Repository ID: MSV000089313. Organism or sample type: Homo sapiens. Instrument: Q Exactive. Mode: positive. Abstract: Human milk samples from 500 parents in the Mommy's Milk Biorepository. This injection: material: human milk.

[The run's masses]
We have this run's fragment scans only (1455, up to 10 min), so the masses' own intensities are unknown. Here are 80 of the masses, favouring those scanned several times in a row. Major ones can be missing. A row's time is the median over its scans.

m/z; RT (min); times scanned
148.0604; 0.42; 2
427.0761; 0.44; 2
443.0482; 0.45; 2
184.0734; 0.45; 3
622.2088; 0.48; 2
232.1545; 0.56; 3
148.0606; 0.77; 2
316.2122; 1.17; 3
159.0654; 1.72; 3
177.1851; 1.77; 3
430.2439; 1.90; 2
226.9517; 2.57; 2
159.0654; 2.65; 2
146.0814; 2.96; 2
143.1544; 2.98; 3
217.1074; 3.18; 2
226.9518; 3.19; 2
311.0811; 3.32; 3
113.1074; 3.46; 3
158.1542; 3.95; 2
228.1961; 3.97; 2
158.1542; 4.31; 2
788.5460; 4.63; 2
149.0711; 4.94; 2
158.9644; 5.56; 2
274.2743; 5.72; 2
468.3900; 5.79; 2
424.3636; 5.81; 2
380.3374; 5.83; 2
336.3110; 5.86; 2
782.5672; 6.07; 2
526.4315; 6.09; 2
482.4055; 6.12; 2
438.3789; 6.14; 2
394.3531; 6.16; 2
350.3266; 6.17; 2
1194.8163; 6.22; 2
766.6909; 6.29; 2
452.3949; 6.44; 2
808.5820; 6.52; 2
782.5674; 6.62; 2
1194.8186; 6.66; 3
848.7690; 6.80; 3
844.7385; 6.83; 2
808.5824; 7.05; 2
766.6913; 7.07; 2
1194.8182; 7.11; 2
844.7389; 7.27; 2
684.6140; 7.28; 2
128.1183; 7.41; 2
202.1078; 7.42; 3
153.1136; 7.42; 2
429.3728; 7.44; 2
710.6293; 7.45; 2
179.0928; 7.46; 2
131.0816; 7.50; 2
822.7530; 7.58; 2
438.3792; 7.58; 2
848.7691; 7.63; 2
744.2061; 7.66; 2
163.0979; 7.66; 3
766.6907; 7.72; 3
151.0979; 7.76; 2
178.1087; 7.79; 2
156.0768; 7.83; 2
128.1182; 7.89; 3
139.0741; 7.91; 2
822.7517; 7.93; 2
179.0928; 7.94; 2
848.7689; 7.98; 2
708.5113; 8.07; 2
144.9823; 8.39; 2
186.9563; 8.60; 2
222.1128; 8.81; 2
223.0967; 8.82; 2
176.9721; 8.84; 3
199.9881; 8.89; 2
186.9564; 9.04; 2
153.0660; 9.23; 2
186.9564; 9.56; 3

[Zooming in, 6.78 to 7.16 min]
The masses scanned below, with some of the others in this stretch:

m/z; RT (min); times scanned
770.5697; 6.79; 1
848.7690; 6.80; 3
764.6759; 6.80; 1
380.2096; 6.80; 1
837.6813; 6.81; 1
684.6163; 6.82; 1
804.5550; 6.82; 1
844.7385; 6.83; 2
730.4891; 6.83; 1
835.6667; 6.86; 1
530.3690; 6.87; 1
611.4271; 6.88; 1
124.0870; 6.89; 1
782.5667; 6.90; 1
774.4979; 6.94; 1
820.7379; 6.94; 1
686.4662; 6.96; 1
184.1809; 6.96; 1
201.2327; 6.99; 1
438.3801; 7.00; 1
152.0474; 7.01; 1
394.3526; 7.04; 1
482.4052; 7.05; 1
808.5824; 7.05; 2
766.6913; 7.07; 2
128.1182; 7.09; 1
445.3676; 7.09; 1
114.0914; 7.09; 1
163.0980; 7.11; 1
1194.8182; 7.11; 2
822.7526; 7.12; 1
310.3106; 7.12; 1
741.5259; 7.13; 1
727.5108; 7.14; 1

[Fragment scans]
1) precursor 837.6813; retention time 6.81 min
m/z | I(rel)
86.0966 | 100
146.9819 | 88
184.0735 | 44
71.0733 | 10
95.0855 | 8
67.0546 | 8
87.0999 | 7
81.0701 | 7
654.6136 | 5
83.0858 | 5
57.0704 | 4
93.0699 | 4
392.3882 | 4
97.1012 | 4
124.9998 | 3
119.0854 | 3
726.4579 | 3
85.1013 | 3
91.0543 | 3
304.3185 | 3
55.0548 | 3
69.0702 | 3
Low-mass fragments fit 95.0855 C7H11+, 86.0966 C5H12N+, 81.0701 C6H9+, 67.0546 C5H7+. No confident formula. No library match.

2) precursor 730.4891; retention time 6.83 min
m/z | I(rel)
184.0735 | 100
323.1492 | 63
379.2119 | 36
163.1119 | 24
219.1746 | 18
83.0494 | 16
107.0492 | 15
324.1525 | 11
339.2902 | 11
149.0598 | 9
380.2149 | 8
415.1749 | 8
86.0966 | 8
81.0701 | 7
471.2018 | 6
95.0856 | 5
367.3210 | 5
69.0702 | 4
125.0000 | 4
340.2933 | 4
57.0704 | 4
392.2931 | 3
Candidate ion formulas, none certain: C42H68NO9+ 0.75. The first would be C42H67NO9 as [M+H]+. If C42H68NO9+: fragment formulas: 415.1749 C23H27O7+, 379.2119 C21H31O6+, 367.3210 C23H43O3+, 339.2902 C21H39O3+, 323.1492 C17H23O6+, 219.1746 C15H23O+, 163.1119 C11H15O+, 149.0598 C9H9O2+, 107.0492 C7H7O+, 95.0856 C7H11+, 86.0966 C5H12N+, 83.0494 C5H7O+, 81.0701 C6H9+, 69.0702 C5H9+. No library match.

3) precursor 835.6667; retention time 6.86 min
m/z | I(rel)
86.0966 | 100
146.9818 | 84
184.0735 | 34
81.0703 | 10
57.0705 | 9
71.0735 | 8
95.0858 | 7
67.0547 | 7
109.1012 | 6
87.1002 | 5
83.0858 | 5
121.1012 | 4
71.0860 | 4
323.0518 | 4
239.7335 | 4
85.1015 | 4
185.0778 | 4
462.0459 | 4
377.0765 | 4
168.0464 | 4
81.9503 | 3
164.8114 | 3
Ion formula probably C47H93N2NaO6P+.
Fragment ions:
- 146.9818: C2H5NaO4P+
- 121.1012: C9H13+
- 109.1012: C8H13+
- 95.0858: C7H11+
- 86.0966: C5H12N+
- 83.0858: C6H11+
- 81.0703: C6H9+
- 71.0860: C5H11+
- 67.0547: C5H7+
- 57.0705: C4H9+

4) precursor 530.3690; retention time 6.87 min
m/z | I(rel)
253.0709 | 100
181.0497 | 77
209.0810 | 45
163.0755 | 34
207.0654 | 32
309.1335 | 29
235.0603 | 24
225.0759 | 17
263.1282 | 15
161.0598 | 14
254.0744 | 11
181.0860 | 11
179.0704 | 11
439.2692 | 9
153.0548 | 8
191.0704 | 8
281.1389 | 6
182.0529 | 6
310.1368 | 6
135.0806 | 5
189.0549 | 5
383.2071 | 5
C28H52NO8+; most likely C28H48O8 as [M+NH4]+. No structure assigned.
Fragment ions:
- 281.1389: C15H21O5+
- 263.1282: C15H19O4+
- 253.0709: C12H13O6+
- 235.0603: C12H11O5+
- 225.0759: C11H13O5+
- 209.0810: C11H13O4+
- 207.0654: C11H11O4+
- 191.0704: C11H11O3+
- 189.0549: C11H9O3+
- 181.0860: C10H13O3+
- 181.0497: C9H9O4+
- 179.0704: C10H11O3+
- 163.0755: C10H11O2+
- 161.0598: C10H9O2+
- 153.0548: C8H9O3+
- 135.0806: C9H11O+

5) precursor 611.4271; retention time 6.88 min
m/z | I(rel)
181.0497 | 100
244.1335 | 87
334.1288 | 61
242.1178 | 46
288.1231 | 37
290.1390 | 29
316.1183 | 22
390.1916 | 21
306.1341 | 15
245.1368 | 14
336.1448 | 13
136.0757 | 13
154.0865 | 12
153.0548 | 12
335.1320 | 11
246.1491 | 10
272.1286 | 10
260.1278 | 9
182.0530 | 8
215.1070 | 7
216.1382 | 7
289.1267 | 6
Low-mass fragments fit 154.0865 C8H12NO2+, 153.0548 C8H9O3+, 136.0757 C8H10NO+. No confident formula. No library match.

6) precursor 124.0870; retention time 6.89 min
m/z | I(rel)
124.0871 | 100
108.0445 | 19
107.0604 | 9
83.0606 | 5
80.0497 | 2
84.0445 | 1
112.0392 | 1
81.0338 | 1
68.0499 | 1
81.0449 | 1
C6H10N3+; most likely C6H9N3 as [M+H]+. No structure assigned.

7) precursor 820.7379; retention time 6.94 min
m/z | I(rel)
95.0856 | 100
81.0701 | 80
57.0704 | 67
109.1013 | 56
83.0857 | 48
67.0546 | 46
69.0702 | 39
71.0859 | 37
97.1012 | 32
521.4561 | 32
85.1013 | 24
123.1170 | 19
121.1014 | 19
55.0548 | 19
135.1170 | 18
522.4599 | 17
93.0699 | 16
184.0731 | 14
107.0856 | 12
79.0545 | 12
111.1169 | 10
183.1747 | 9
C51H98NO6+; most likely C51H94O6 as [M+NH4]+. No structure assigned.
Fragment ions:
- 521.4561: C33H61O4+
- 183.1747: C12H23O+
- 135.1170: C10H15+
- 123.1170: C9H15+
- 121.1014: C9H13+
- 111.1169: C8H15+
- 109.1013: C8H13+
- 107.0856: C8H11+
- 97.1012: C7H13+
- 95.0856: C7H11+
- 93.0699: C7H9+
- 85.1013: C6H13+
- 83.0857: C6H11+
- 81.0701: C6H9+
- 79.0545: C6H7+
- 71.0859: C5H11+
- 69.0702: C5H9+
- 67.0546: C5H7+
- 57.0704: C4H9+
- 55.0548: C4H7+

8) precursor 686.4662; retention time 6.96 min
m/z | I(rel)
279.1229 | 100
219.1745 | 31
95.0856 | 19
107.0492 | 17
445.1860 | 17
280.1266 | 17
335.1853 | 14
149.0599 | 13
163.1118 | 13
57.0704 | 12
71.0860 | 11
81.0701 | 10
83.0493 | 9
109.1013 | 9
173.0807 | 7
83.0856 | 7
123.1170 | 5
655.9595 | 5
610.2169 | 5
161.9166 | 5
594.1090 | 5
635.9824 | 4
C40H64NO8+; most likely C40H60O8 as [M+NH4]+. No structure assigned. Class: Benzene and substituted derivatives.
Fragment ions:
- 445.1860: C24H29O8+
- 335.1853: C19H27O5+
- 279.1229: C15H19O5+
- 219.1745: C15H23O+
- 173.0807: C8H13O4+
- 163.1118: C11H15O+
- 149.0599: C9H9O2+
- 123.1170: C9H15+
- 109.1013: C8H13+
- 107.0492: C7H7O+
- 95.0856: C7H11+
- 83.0856: C6H11+
- 83.0493: C5H7O+
- 81.0701: C6H9+
- 71.0860: C5H11+
- 57.0704: C4H9+
Chance of each structure for C40H60O8 [M+NH4]+:
- CC(C)(C)c1cc(CCC(=O)OCC2(COC(=O)CCc3cc(C(C)(C)C)c(O)c(C(C)(C)C)c3)COCOC2)cc(C(C)(C)C)c1O (in silico) 0.14
- CC(COC=O)(COC(=O)CCc1cc(C(C)(C)C)c(O)c(C(C)(C)C)c1)COC(=O)CCc1cc(C(C)(C)C)c(O)c(C(C)(C)C)c1 0.05
- something else 0.81

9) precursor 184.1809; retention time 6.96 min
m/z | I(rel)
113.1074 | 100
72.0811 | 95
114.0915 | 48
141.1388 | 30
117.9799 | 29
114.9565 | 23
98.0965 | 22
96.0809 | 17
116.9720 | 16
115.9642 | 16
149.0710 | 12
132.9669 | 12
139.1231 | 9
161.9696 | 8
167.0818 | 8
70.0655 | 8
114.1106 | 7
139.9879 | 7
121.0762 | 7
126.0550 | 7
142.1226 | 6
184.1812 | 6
Ion formula probably C10H22N3+.
Fragment ions:
- 184.1812: C10H22N3+ precursor
- 141.1388: C8H17N2+
- 139.1231: C8H15N2+
- 113.1074: C6H13N2+
- 98.0965: C6H12N+
- 96.0809: C6H10N+
- 72.0811: C4H10N+
- 70.0655: C4H8N+
Chance of each structure for C10H23N3O [M+H-H2O]+:
- N-[4-(4-aminobutylamino)butyl]acetamide, CC(=O)NCCCCNCCCCN 0.10
- something else 0.90

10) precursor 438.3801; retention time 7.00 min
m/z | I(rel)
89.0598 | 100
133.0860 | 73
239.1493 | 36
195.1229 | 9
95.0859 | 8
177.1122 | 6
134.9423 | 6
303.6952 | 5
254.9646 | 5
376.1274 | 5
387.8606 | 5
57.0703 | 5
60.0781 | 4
C23H52NO6+; most likely C23H48O6 as [M+NH4]+. No structure assigned.
Fragment ions:
- 239.1493: C10H23O6+
- 195.1229: C8H19O5+
- 95.0859: C7H11+
- 57.0703: C4H9+
Chance of each structure for C23H48O6 [M+NH4]+:
- 2-[2-[2-[2-(2-tridecoxyethoxy)ethoxy]ethoxy]ethoxy]ethanol, CCCCCCCCCCCCCOCCOCCOCCOCCOCCO 0.13
- CCCCCCCCCCCC(C)OCCOCCOCCOCCOCCO (in silico) 0.08
- CCCCCCCC(CCCCC)OCCOCCOCCOCCOCCO 0.03
- something else 0.76

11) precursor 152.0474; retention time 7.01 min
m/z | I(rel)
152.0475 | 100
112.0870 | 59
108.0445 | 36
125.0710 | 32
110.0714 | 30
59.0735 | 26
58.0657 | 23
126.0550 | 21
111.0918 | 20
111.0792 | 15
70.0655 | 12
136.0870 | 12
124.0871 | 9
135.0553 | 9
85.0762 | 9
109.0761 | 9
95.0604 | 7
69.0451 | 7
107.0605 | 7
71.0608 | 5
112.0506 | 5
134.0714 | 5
Ion formula probably C6H11KNO+. This ion alone may not settle the call. Much of the strong signal is not assigned to this ion.

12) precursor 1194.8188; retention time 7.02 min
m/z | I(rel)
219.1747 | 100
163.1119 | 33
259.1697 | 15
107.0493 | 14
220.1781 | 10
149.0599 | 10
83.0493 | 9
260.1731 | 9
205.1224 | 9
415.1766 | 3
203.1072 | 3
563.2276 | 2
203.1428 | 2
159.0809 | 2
[M+NH4]+ of C73H108O12, probably Antioxidant 1010, CC(C)(C)c1cc(CCC(=O)OCC(COC(=O)CCc2cc(C(C)(C)C)c(O)c(C(C)(C)C)c2)(COC(=O)CCc2cc(C(C)(C)C)c(O)c(C(C)(C)C)c2)COC(=O)CCc2cc(C(C)(C)C)c(O)c(C(C)(C)C)c2)cc(C(C)(C)C)c1O.
Fragment ions:
- 259.1697: C17H23O2+
- 219.1747: C15H23O+
- 205.1224: C13H17O2+
- 163.1119: C11H15O+
- 149.0599: C9H9O2+
- 107.0493: C7H7O+ hydroxybenzyl
- 83.0493: C5H7O+
Chance of each structure for C73H108O12 [M+NH4]+:
- Antioxidant 1010, CC(C)(C)c1cc(CCC(=O)OCC(COC(=O)CCc2cc(C(C)(C)C)c(O)c(C(C)(C)C)c2)(COC(=O)CCc2cc(C(C)(C)C)c(O)c(C(C)(C)C)c2)COC(=O)CCc2cc(C(C)(C)C)c(O)c(C(C)(C)C)c2)cc(C(C)(C)C)c1O 0.73
- something else 0.27

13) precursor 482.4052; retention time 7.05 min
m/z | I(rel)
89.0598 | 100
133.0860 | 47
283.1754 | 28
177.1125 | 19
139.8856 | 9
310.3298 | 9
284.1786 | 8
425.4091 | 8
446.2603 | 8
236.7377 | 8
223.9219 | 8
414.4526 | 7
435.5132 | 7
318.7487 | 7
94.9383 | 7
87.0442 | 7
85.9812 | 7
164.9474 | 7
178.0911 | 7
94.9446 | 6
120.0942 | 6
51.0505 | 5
C25H56NO7+; most likely C25H52O7 as [M+NH4]+. No structure assigned. Class: Organooxygen compounds. This scan alone may not settle the call.
Fragment ions:
- 283.1754: C12H27O7+
- 87.0442: C4H7O2+
Chance of each structure for C25H52O7 [M+NH4]+:
- CCCCCCCCCCCCCOCCOCCOCCOCCOCCOCCO 0.22
- CCCCCCCCCCCC(C)OCCOCCOCCOCCOCCOCCO (in silico) 0.06
- something else 0.72

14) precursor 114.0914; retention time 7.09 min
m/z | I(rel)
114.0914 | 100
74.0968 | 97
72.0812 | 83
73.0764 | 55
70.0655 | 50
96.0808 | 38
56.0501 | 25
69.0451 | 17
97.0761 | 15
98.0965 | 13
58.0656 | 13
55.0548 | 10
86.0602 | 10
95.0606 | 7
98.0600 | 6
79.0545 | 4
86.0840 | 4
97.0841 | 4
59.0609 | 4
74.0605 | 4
C6H12NO+; most likely C6H11NO as [M+H]+. No structure assigned.
Fragment ions:
- 114.0914: C6H12NO+ precursor
- 98.0600: C5H8NO+
- 96.0808: C6H10N+
- 86.0602: C4H8NO+
- 79.0545: C6H7+
- 72.0812: C4H10N+
- 70.0655: C4H8N+
- 58.0656: C3H8N+
- 56.0501: C3H6N+
- 55.0548: C4H7+

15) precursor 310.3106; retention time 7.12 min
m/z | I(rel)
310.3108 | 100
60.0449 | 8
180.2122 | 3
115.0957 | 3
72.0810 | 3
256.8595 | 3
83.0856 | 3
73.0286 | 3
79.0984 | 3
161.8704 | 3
C20H40NO+; most likely C20H39NO as [M+H]+. No structure assigned.

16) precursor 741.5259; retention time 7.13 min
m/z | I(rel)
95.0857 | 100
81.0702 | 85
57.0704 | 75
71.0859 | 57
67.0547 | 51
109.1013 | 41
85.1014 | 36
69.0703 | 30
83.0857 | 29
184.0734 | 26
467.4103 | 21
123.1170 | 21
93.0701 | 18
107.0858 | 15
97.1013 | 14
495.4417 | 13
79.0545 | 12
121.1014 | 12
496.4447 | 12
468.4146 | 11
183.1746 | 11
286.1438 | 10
Low-mass fragments fit 123.1170 C9H15+, 121.1014 C9H13+, 109.1013 C8H13+, 107.0858 C8H11+, 97.1013 C7H13+, 95.0857 C7H11+, 93.0701 C7H9+, 85.1014 C6H13+, 83.0857 C6H11+, 81.0702 C6H9+, 79.0545 C6H7+, 71.0859 C5H11+, 69.0703 C5H9+, 67.0547 C5H7+. No confident formula. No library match.

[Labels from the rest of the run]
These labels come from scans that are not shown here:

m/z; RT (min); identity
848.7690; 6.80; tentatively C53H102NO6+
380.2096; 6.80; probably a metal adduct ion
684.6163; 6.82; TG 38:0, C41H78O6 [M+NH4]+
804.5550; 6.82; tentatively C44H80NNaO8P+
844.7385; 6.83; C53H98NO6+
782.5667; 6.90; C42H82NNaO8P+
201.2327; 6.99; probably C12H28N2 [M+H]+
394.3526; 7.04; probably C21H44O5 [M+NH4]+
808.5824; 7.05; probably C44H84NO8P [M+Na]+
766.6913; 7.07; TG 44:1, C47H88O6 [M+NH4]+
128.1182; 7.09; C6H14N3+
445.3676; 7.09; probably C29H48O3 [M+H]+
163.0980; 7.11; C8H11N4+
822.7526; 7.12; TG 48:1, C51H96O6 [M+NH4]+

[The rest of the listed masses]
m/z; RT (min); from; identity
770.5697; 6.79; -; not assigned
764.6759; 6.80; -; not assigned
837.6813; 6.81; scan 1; not assigned
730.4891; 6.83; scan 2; not assigned
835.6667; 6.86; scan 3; tentatively C47H93N2NaO6P+
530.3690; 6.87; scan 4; probably C28H48O8 [M+NH4]+
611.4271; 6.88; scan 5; not assigned
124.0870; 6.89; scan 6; probably C6H9N3 [M+H]+
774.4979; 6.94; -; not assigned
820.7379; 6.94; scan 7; probably C51H94O6 [M+NH4]+
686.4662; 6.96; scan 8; probably C40H60O8 [M+NH4]+
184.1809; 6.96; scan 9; tentatively C10H22N3+
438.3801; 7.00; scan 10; probably C23H48O6 [M+NH4]+
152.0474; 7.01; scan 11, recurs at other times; tentatively C6H11KNO+ (the spectrum may be mixed) (perhaps background, or a peak's tail)
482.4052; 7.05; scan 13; probably C25H52O7 [M+NH4]+
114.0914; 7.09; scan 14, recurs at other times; probably C6H11NO [M+H]+ (perhaps background, or a peak's tail)
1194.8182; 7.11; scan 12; likely Antioxidant 1010, C73H108O12 [M+NH4]+, usually a lab contaminant
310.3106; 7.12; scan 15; probably C20H39NO [M+H]+
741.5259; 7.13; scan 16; not assigned
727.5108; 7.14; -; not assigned